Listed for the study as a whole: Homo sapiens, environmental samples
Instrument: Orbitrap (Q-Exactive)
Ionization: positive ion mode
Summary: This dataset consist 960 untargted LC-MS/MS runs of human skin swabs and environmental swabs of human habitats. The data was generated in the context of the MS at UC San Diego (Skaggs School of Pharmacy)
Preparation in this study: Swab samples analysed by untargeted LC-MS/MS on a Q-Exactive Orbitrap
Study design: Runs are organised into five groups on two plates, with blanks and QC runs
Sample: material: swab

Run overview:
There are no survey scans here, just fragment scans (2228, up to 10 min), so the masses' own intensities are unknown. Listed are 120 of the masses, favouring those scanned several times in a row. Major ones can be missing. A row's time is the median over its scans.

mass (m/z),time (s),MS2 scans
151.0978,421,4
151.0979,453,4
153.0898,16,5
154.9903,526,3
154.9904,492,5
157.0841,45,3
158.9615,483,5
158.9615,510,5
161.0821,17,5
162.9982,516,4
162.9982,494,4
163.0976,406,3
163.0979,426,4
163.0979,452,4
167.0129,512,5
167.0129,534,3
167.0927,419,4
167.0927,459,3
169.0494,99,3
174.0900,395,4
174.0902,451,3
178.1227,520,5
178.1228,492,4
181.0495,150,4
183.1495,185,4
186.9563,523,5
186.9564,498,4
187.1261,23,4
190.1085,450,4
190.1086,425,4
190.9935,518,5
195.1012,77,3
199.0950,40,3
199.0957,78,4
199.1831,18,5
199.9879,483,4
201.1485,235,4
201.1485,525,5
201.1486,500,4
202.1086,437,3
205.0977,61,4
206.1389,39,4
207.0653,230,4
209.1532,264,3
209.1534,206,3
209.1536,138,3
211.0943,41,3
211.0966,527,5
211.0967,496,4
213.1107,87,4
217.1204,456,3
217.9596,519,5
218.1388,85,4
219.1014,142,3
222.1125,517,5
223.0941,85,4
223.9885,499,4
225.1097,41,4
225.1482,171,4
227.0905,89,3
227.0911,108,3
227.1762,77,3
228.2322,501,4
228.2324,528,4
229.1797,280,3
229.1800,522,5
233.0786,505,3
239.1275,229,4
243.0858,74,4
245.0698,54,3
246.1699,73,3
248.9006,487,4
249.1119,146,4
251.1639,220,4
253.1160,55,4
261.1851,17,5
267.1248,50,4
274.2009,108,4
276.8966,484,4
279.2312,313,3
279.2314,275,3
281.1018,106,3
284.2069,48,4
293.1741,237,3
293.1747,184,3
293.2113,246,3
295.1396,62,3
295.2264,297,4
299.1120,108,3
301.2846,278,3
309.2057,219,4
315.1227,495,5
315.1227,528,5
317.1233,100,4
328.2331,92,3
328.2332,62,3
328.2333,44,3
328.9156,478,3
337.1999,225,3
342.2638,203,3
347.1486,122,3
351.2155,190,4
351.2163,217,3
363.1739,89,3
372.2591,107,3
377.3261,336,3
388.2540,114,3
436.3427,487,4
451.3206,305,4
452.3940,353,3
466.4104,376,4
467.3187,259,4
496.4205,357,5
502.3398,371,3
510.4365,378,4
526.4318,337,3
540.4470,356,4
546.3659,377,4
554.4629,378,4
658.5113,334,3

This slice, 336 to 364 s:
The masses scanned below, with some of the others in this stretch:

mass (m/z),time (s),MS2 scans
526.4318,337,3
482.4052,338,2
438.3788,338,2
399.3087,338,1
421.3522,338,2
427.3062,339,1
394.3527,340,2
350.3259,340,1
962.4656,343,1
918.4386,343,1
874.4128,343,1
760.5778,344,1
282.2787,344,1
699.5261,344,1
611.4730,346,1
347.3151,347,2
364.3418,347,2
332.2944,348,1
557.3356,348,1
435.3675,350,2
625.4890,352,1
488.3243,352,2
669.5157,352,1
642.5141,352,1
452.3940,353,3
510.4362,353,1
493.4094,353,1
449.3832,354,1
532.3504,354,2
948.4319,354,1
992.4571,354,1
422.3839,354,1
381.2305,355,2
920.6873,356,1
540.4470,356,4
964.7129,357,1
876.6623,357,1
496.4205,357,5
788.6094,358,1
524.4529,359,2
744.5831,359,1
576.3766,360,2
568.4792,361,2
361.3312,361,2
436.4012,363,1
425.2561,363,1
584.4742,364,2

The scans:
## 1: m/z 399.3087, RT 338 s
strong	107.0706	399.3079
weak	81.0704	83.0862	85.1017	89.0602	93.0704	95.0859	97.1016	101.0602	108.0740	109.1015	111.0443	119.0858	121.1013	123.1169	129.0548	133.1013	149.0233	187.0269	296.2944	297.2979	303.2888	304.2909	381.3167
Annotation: Likely formula C21H44O5 ([M+Na]+, ion C21H44NaO5+). This ion alone may not settle the call.
Annotated peaks: 81.0704 = C6H9+ | 83.0862 = C6H11+ | 85.1017 = C6H13+ | 93.0704 = C7H9+ | 95.0859 = C7H11+ | 97.1016 = C7H13+ | 107.0706 = C4H11O3+ | 109.1015 = C8H13+ | 303.2888 = C18H39O3+ (C3H5NaO2 lost) | 399.3079 = precursor

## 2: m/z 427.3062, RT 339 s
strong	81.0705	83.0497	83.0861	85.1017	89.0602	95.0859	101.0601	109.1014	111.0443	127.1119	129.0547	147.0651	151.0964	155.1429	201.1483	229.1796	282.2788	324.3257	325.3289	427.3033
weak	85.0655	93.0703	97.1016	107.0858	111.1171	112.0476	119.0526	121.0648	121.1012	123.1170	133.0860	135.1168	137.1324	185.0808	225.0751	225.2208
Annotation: Best ion formula, uncertain: C24H43O6+. Class: Glycerolipids. This scan alone may not settle the call.
Annotated peaks: 81.0705 = C6H9+ | 83.0497 = C5H7O+ | 83.0861 = C6H11+ | 85.0655 = C5H9O+ | 85.1017 = C6H13+ | 93.0703 = C7H9+ | 95.0859 = C7H11+ | 97.1016 = C7H13+ | 101.0601 = C5H9O2+ | 107.0858 = C8H11+ | 109.1014 = C8H13+ | 111.0443 = C6H7O2+ | 111.1171 = C8H15+ | 121.0648 = C8H9O+ | 121.1012 = C9H13+ | 123.1170 = C9H15+ | 127.1119 = C8H15O+ | 129.0547 = C6H9O3+ | 135.1168 = C10H15+ | 137.1324 = C10H17+ | 147.0651 = C6H11O4+ | 151.0964 = C6H15O4+ | 155.1429 = C10H19O+ | 185.0808 = C9H13O4+ | 201.1483 = C11H21O3+ | 225.0751 = C11H13O5+ | 225.2208 = C15H29O+ | 229.1796 = C13H25O3+ | 427.3033 = precursor

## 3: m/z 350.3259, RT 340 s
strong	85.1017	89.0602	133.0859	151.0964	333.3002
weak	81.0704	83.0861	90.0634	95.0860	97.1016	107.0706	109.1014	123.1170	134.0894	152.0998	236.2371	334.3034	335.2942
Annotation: [M+NH4]+ of C19H40O4; a weak lead is 2-[2-(2-tridecoxyethoxy)ethoxy]ethanol, CCCCCCCCCCCCCOCCOCCOCCO or something close to it.
Annotated peaks: 81.0704 = C6H9+ | 85.1017 = C6H13+ | 95.0860 = C7H11+ | 107.0706 = C4H11O3+ | 109.1014 = C8H13+ | 151.0964 = C6H15O4+ | 333.3002 = C19H41O4+ (NH3 lost)

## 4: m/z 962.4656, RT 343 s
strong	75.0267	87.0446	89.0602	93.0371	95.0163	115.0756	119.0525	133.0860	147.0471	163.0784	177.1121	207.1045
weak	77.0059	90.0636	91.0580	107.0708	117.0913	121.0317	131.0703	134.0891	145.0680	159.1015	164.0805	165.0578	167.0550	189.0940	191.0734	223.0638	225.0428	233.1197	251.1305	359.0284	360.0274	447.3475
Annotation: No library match. No formula scored well. Low-mass fragments fit 133.0860 C6H13O3+, 115.0756 C6H11O2+, 89.0602 C4H9O2+, 87.0446 C4H7O2+.

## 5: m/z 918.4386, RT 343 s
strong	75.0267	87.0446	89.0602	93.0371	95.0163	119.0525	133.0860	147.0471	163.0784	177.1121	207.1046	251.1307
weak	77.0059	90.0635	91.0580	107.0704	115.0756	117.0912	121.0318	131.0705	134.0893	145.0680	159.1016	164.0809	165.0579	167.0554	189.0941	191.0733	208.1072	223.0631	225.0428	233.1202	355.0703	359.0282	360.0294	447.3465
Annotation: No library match. No formula scored well. Low-mass fragments fit 159.1016 C8H15O3+, 133.0860 C6H13O3+, 115.0756 C6H11O2+, 89.0602 C4H9O2+, 87.0446 C4H7O2+.

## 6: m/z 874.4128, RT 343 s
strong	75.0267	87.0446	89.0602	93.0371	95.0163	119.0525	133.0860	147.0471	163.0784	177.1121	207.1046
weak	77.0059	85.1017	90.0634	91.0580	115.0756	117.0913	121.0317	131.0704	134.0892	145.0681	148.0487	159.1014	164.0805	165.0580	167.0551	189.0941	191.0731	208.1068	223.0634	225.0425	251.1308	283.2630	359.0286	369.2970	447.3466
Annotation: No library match. No formula scored well. Low-mass fragments fit 133.0860 C6H13O3+, 115.0756 C6H11O2+, 89.0602 C4H9O2+, 87.0446 C4H7O2+.

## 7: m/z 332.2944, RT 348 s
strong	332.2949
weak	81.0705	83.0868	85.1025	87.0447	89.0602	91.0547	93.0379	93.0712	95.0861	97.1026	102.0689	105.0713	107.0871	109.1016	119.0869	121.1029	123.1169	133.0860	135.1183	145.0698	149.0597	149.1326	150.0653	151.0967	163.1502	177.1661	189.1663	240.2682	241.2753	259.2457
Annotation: The ion is C22H38NO+.

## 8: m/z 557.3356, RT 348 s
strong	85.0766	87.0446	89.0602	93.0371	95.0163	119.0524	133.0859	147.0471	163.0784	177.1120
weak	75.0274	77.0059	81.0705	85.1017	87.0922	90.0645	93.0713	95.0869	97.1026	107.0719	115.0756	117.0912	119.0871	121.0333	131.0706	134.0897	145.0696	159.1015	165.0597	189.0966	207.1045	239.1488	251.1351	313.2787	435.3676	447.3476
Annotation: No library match. No formula scored well. Low-mass fragments fit 133.0859 C6H13O3+, 115.0756 C6H11O2+, 89.0602 C4H9O2+, 87.0922 C4H11N2+, 87.0446 C4H7O2+, 85.1017 C6H13+, 85.0766 C4H9N2+.

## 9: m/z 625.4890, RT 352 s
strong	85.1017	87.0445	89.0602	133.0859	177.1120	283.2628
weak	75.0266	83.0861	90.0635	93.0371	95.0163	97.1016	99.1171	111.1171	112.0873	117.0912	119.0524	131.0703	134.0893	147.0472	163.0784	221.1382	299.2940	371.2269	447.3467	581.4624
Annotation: The ion is C33H69O10+.
Annotated peaks: 83.0861 = C6H11+ | 85.1017 = C6H13+ | 87.0445 = C4H7O2+ | 89.0602 = C4H9O2+ | 97.1016 = C7H13+ | 117.0912 = C6H13O2+ | 133.0859 = C6H13O3+ | 177.1120 = C8H17O4+ | 283.2628 = C18H35O2+

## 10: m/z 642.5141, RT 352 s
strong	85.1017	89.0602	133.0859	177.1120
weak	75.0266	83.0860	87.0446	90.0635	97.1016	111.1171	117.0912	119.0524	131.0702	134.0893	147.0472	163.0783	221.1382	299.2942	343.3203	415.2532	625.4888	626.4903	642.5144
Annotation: [M+NH4]+ of C33H68O10; a weak lead is CCCCCCCCCCCCCCCOCCOCCOCCOCCOCCOCCOCCOCCOCCO or something close to it. Class: Organooxygen compounds.
Annotated peaks: 85.1017 = C6H13+ | 87.0446 = C4H7O2+ | 89.0602 = C4H9O2+ | 97.1016 = C7H13+ | 117.0912 = C6H13O2+ | 133.0859 = C6H13O3+ | 177.1120 = C8H17O4+ | 221.1382 = C10H21O5+ | 299.2942 = C19H39O2+ | 625.4888 = C33H69O10+ (NH3 lost) | 642.5144 = precursor

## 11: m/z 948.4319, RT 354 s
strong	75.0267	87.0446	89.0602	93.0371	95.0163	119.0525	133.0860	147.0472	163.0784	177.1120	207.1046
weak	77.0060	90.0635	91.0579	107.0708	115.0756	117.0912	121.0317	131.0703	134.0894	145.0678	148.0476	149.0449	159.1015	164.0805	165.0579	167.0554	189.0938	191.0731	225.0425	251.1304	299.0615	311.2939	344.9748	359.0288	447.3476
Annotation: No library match. No formula scored well. Low-mass fragments fit 133.0860 C6H13O3+, 115.0756 C6H11O2+, 89.0602 C4H9O2+, 87.0446 C4H7O2+.

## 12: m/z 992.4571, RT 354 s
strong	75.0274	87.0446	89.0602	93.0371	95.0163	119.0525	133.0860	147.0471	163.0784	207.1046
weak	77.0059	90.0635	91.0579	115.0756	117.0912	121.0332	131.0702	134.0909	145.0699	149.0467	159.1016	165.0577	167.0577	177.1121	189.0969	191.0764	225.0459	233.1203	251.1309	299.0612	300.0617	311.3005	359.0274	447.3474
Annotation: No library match. No formula scored well. Low-mass fragments fit 159.1016 C8H15O3+, 133.0860 C6H13O3+, 115.0756 C6H11O2+, 89.0602 C4H9O2+, 87.0446 C4H7O2+.

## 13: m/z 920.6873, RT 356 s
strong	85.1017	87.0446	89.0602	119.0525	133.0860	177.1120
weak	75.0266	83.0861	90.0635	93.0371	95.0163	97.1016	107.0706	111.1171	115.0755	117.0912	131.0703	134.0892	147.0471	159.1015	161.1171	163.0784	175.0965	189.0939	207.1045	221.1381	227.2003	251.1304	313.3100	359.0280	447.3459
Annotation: [M+NH4]+ of C46H94O16; a weak lead is CCCCCCCCCCCCCCCCOCCOCCOCCOCCOCCOCCOCCOCCOCCOCCOCCOCCOCCOCCOCCO or something close to it.
Annotated peaks: 85.1017 = C6H13+ | 87.0446 = C4H7O2+ | 89.0602 = C4H9O2+ | 115.0755 = C6H11O2+ | 117.0912 = C6H13O2+ | 131.0703 = C6H11O3+ | 133.0860 = C6H13O3+ | 177.1120 = C8H17O4+ | 227.2003 = C14H27O2+
Chance of each structure for C46H94O16 [M+NH4]+: CCCCCCCCCCCCCCCCOCCOCCOCCOCCOCCOCCOCCOCCOCCOCCOCCOCCOCCOCCOCCO (0.37) | something else (0.63)

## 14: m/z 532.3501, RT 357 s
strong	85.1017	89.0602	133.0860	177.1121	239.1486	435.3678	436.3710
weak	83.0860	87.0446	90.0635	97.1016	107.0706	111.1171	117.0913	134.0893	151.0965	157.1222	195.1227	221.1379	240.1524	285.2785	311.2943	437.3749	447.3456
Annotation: [M+NH4]+ of C24H50O9S; a weak lead is CCCCCCCCCCCCCCOCCOCCOCCOCCOCCOS(=O)(=O)O or something close to it.
Annotated peaks: 85.1017 = C6H13+ | 89.0602 = C4H9O2+ | 97.1016 = C7H13+ | 117.0913 = C6H13O2+ | 133.0860 = C6H13O3+ | 151.0965 = C6H15O4+ | 177.1121 = C8H17O4+ | 239.1486 = C10H23O6+ | 285.2785 = C18H37O2+ | 435.3678 = C24H51O6+ (H3NO3S lost)

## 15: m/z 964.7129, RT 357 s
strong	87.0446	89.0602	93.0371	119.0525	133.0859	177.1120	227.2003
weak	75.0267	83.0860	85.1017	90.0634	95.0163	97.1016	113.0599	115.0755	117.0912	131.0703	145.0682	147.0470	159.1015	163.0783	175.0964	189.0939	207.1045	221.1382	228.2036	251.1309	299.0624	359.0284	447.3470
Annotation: [M+NH4]+ of C48H98O17; a weak lead is CCCCCCCCCCCCCCCCOCCOCCOCCOCCOCCOCCOCCOCCOCCOCCOCCOCCOCCOCCOCCOCCO or something close to it. Class: Organooxygen compounds.
Annotated peaks: 85.1017 = C6H13+ | 87.0446 = C4H7O2+ | 89.0602 = C4H9O2+ | 115.0755 = C6H11O2+ | 117.0912 = C6H13O2+ | 131.0703 = C6H11O3+ | 133.0859 = C6H13O3+ | 159.1015 = C8H15O3+ | 177.1120 = C8H17O4+ | 227.2003 = C14H27O2+

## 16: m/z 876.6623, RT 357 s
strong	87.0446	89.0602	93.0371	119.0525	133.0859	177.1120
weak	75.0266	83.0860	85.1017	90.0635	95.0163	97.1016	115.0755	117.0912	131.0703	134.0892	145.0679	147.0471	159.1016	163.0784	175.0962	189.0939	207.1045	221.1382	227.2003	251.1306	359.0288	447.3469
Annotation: [M+NH4]+ of C44H90O15; a weak lead is CCCCCCCCCCCCCCCCOCCOCCOCCOCCOCCOCCOCCOCCOCCOCCOCCOCCOCCOCCO or something close to it.
Annotated peaks: 85.1017 = C6H13+ | 87.0446 = C4H7O2+ | 89.0602 = C4H9O2+ | 115.0755 = C6H11O2+ | 117.0912 = C6H13O2+ | 131.0703 = C6H11O3+ | 133.0859 = C6H13O3+ | 177.1120 = C8H17O4+ | 227.2003 = C14H27O2+
Chance of each structure for C44H90O15 [M+NH4]+: CCCCCCCCCCCCCCCCOCCOCCOCCOCCOCCOCCOCCOCCOCCOCCOCCOCCOCCOCCO (0.43) | something else (0.57)

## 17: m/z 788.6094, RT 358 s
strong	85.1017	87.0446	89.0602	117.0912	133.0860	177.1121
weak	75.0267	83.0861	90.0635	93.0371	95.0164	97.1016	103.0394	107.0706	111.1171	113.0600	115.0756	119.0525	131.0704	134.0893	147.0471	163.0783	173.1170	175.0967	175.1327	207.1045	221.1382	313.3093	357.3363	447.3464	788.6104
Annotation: [M+NH4]+ of C40H82O13; a weak lead is CCCCCCCCCCCCCCCCOCCOCCOCCOCCOCCOCCOCCOCCOCCOCCOCCOCCO or something close to it.
Annotated peaks: 83.0861 = C6H11+ | 85.1017 = C6H13+ | 87.0446 = C4H7O2+ | 89.0602 = C4H9O2+ | 97.1016 = C7H13+ | 115.0756 = C6H11O2+ | 117.0912 = C6H13O2+ | 131.0704 = C6H11O3+ | 133.0860 = C6H13O3+ | 177.1121 = C8H17O4+ | 313.3093 = C20H41O2+ | 788.6104 = precursor
Chance of each structure for C40H82O13 [M+NH4]+: CCCCCCCCCCCCCCCCOCCOCCOCCOCCOCCOCCOCCOCCOCCOCCOCCOCCO (0.38) | CCCCCCCCC(CCCCCC)COCCOCCOCCOCCOCCOCCOCCOCCOCCOCCOCCOCCO (0.05) | CCCCCCCCCCCCC(CC)COCCOCCOCCOCCOCCOCCOCCOCCOCCOCCOCCOCCO (0.04) | something else (0.53)

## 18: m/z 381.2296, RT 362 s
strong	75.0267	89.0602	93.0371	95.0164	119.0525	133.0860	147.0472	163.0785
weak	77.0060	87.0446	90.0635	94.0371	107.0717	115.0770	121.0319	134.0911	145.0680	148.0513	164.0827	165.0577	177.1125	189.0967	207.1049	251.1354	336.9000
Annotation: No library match. Candidate ion formulas, none certain: C18H37O6S+ 0.50. Low-mass fragments fit 133.0860 C6H13O3+, 89.0602 C4H9O2+, 87.0446 C4H7O2+.

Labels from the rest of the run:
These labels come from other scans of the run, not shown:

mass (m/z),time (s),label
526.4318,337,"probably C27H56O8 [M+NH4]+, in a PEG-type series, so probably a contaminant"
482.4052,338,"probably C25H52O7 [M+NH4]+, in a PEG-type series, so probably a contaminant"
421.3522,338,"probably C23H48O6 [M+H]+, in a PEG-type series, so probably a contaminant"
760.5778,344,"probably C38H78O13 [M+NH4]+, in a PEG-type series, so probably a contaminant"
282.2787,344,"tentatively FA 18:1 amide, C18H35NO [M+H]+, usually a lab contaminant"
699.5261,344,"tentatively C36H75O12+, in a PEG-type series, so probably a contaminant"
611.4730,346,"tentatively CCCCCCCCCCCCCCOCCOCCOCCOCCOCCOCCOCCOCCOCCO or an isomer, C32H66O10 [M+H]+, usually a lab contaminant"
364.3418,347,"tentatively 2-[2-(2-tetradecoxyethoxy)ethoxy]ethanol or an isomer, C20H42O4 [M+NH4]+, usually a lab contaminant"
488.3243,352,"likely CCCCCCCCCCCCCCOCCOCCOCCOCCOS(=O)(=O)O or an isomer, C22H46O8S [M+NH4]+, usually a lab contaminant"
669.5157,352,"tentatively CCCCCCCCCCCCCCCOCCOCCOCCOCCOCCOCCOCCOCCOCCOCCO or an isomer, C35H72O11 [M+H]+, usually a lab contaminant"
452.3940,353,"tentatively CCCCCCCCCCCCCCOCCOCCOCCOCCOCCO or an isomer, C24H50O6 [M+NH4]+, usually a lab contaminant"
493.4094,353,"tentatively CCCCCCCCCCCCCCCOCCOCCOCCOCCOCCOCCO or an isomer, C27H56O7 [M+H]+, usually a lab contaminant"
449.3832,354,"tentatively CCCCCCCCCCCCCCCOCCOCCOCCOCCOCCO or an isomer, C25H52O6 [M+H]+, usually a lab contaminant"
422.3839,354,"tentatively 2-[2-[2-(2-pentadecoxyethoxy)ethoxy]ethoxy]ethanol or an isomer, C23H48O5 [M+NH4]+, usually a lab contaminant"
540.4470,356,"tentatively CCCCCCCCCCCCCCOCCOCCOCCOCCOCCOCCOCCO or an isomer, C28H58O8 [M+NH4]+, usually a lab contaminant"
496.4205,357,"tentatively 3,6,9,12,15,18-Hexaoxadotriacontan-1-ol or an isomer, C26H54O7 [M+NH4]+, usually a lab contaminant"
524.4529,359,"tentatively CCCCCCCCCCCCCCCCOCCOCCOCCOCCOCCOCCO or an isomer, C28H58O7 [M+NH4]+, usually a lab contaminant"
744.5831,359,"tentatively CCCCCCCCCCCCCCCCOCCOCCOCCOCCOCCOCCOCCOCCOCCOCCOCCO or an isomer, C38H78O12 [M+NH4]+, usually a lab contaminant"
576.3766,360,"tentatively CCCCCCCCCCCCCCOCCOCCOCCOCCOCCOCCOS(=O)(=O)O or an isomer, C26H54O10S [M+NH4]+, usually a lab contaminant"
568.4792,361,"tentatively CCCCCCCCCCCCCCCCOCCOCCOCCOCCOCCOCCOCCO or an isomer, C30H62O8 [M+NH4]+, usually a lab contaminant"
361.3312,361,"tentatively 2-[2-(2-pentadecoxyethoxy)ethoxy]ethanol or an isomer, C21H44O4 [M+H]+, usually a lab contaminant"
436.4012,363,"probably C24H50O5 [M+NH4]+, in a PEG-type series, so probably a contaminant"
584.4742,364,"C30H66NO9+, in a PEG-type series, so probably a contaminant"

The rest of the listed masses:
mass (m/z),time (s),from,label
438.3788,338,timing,"probably [M+NH4]+ of the molecule that gives 421.3522 (C23H48O6), in a PEG-type series, so probably a contaminant"
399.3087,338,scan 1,probably C21H44O5 [M+Na]+
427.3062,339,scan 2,tentatively C24H43O6+
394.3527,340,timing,probably [M+NH4]+ of the molecule that gives 399.3087 (C21H44O5)
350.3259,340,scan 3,"tentatively 2-[2-(2-tridecoxyethoxy)ethoxy]ethanol or an isomer, C19H40O4 [M+NH4]+, usually a lab contaminant"
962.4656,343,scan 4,unlabelled
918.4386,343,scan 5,unlabelled
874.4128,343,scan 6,unlabelled
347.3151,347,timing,"probably [M+H]+ of the molecule that gives 364.3418 (tentatively 2-[2-(2-tetradecoxyethoxy)ethoxy]ethanol or an isomer), usually a lab contaminant"
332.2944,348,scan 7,probably C22H38NO+
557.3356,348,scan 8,unlabelled
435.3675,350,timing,"probably [M+H]+ of the molecule that gives 452.3940 (tentatively CCCCCCCCCCCCCCOCCOCCOCCOCCOCCO or an isomer), usually a lab contaminant"
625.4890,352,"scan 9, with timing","probably [M+H]+ of the molecule that gives 642.5141 (tentatively CCCCCCCCCCCCCCCOCCOCCOCCOCCOCCOCCOCCOCCOCCO or an isomer), usually a lab contaminant"
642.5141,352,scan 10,"tentatively CCCCCCCCCCCCCCCOCCOCCOCCOCCOCCOCCOCCOCCOCCO or an isomer, C33H68O10 [M+NH4]+, usually a lab contaminant"
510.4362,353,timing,"probably [M+NH4]+ of the molecule that gives 493.4094 (tentatively CCCCCCCCCCCCCCCOCCOCCOCCOCCOCCOCCO or an isomer), usually a lab contaminant"
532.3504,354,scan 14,"tentatively CCCCCCCCCCCCCCOCCOCCOCCOCCOCCOS(=O)(=O)O or an isomer, C24H50O9S [M+NH4]+, usually a lab contaminant"
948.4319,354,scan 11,unlabelled
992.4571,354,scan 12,unlabelled
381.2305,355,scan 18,unlabelled
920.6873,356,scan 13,"tentatively CCCCCCCCCCCCCCCCOCCOCCOCCOCCOCCOCCOCCOCCOCCOCCOCCOCCOCCOCCOCCO or an isomer, C46H94O16 [M+NH4]+, usually a lab contaminant"
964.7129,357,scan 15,"tentatively CCCCCCCCCCCCCCCCOCCOCCOCCOCCOCCOCCOCCOCCOCCOCCOCCOCCOCCOCCOCCOCCO or an isomer, C48H98O17 [M+NH4]+, usually a lab contaminant"
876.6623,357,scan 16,"tentatively CCCCCCCCCCCCCCCCOCCOCCOCCOCCOCCOCCOCCOCCOCCOCCOCCOCCOCCOCCO or an isomer, C44H90O15 [M+NH4]+, usually a lab contaminant"
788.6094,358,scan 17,"tentatively CCCCCCCCCCCCCCCCOCCOCCOCCOCCOCCOCCOCCOCCOCCOCCOCCOCCO or an isomer, C40H82O13 [M+NH4]+, usually a lab contaminant"
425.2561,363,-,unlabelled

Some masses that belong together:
- At 338 s, 2 masses probably come from one molecule, C21H44O5: 399.3087 [M+Na]+ and 394.3527 [M+NH4]+.
- At 338 s, 2 masses probably come from one molecule, C23H48O6, in a PEG-type series, so probably a contaminant: 421.3522 [M+H]+ and 438.3788 [M+NH4]+.
- At 347 s, 2 masses probably come from one molecule, tentatively 2-[2-(2-tetradecoxyethoxy)ethoxy]ethanol or an isomer (C20H42O4), usually a lab contaminant: 364.3418 [M+NH4]+ and 347.3151 [M+H]+.
- At 352 s, 2 masses probably come from one molecule, tentatively CCCCCCCCCCCCCCCOCCOCCOCCOCCOCCOCCOCCOCCOCCO or an isomer (C33H68O10), usually a lab contaminant: 642.5141 [M+NH4]+ and 625.4890 [M+H]+.
- At 353 s, 2 masses probably come from one molecule, tentatively CCCCCCCCCCCCCCOCCOCCOCCOCCOCCO or an isomer (C24H50O6), usually a lab contaminant: 452.3940 [M+NH4]+ and 435.3675 [M+H]+.
- At 353 s, 2 masses probably come from one molecule, tentatively CCCCCCCCCCCCCCCOCCOCCOCCOCCOCCOCCO or an isomer (C27H56O7), usually a lab contaminant: 493.4094 [M+H]+ and 510.4362 [M+NH4]+.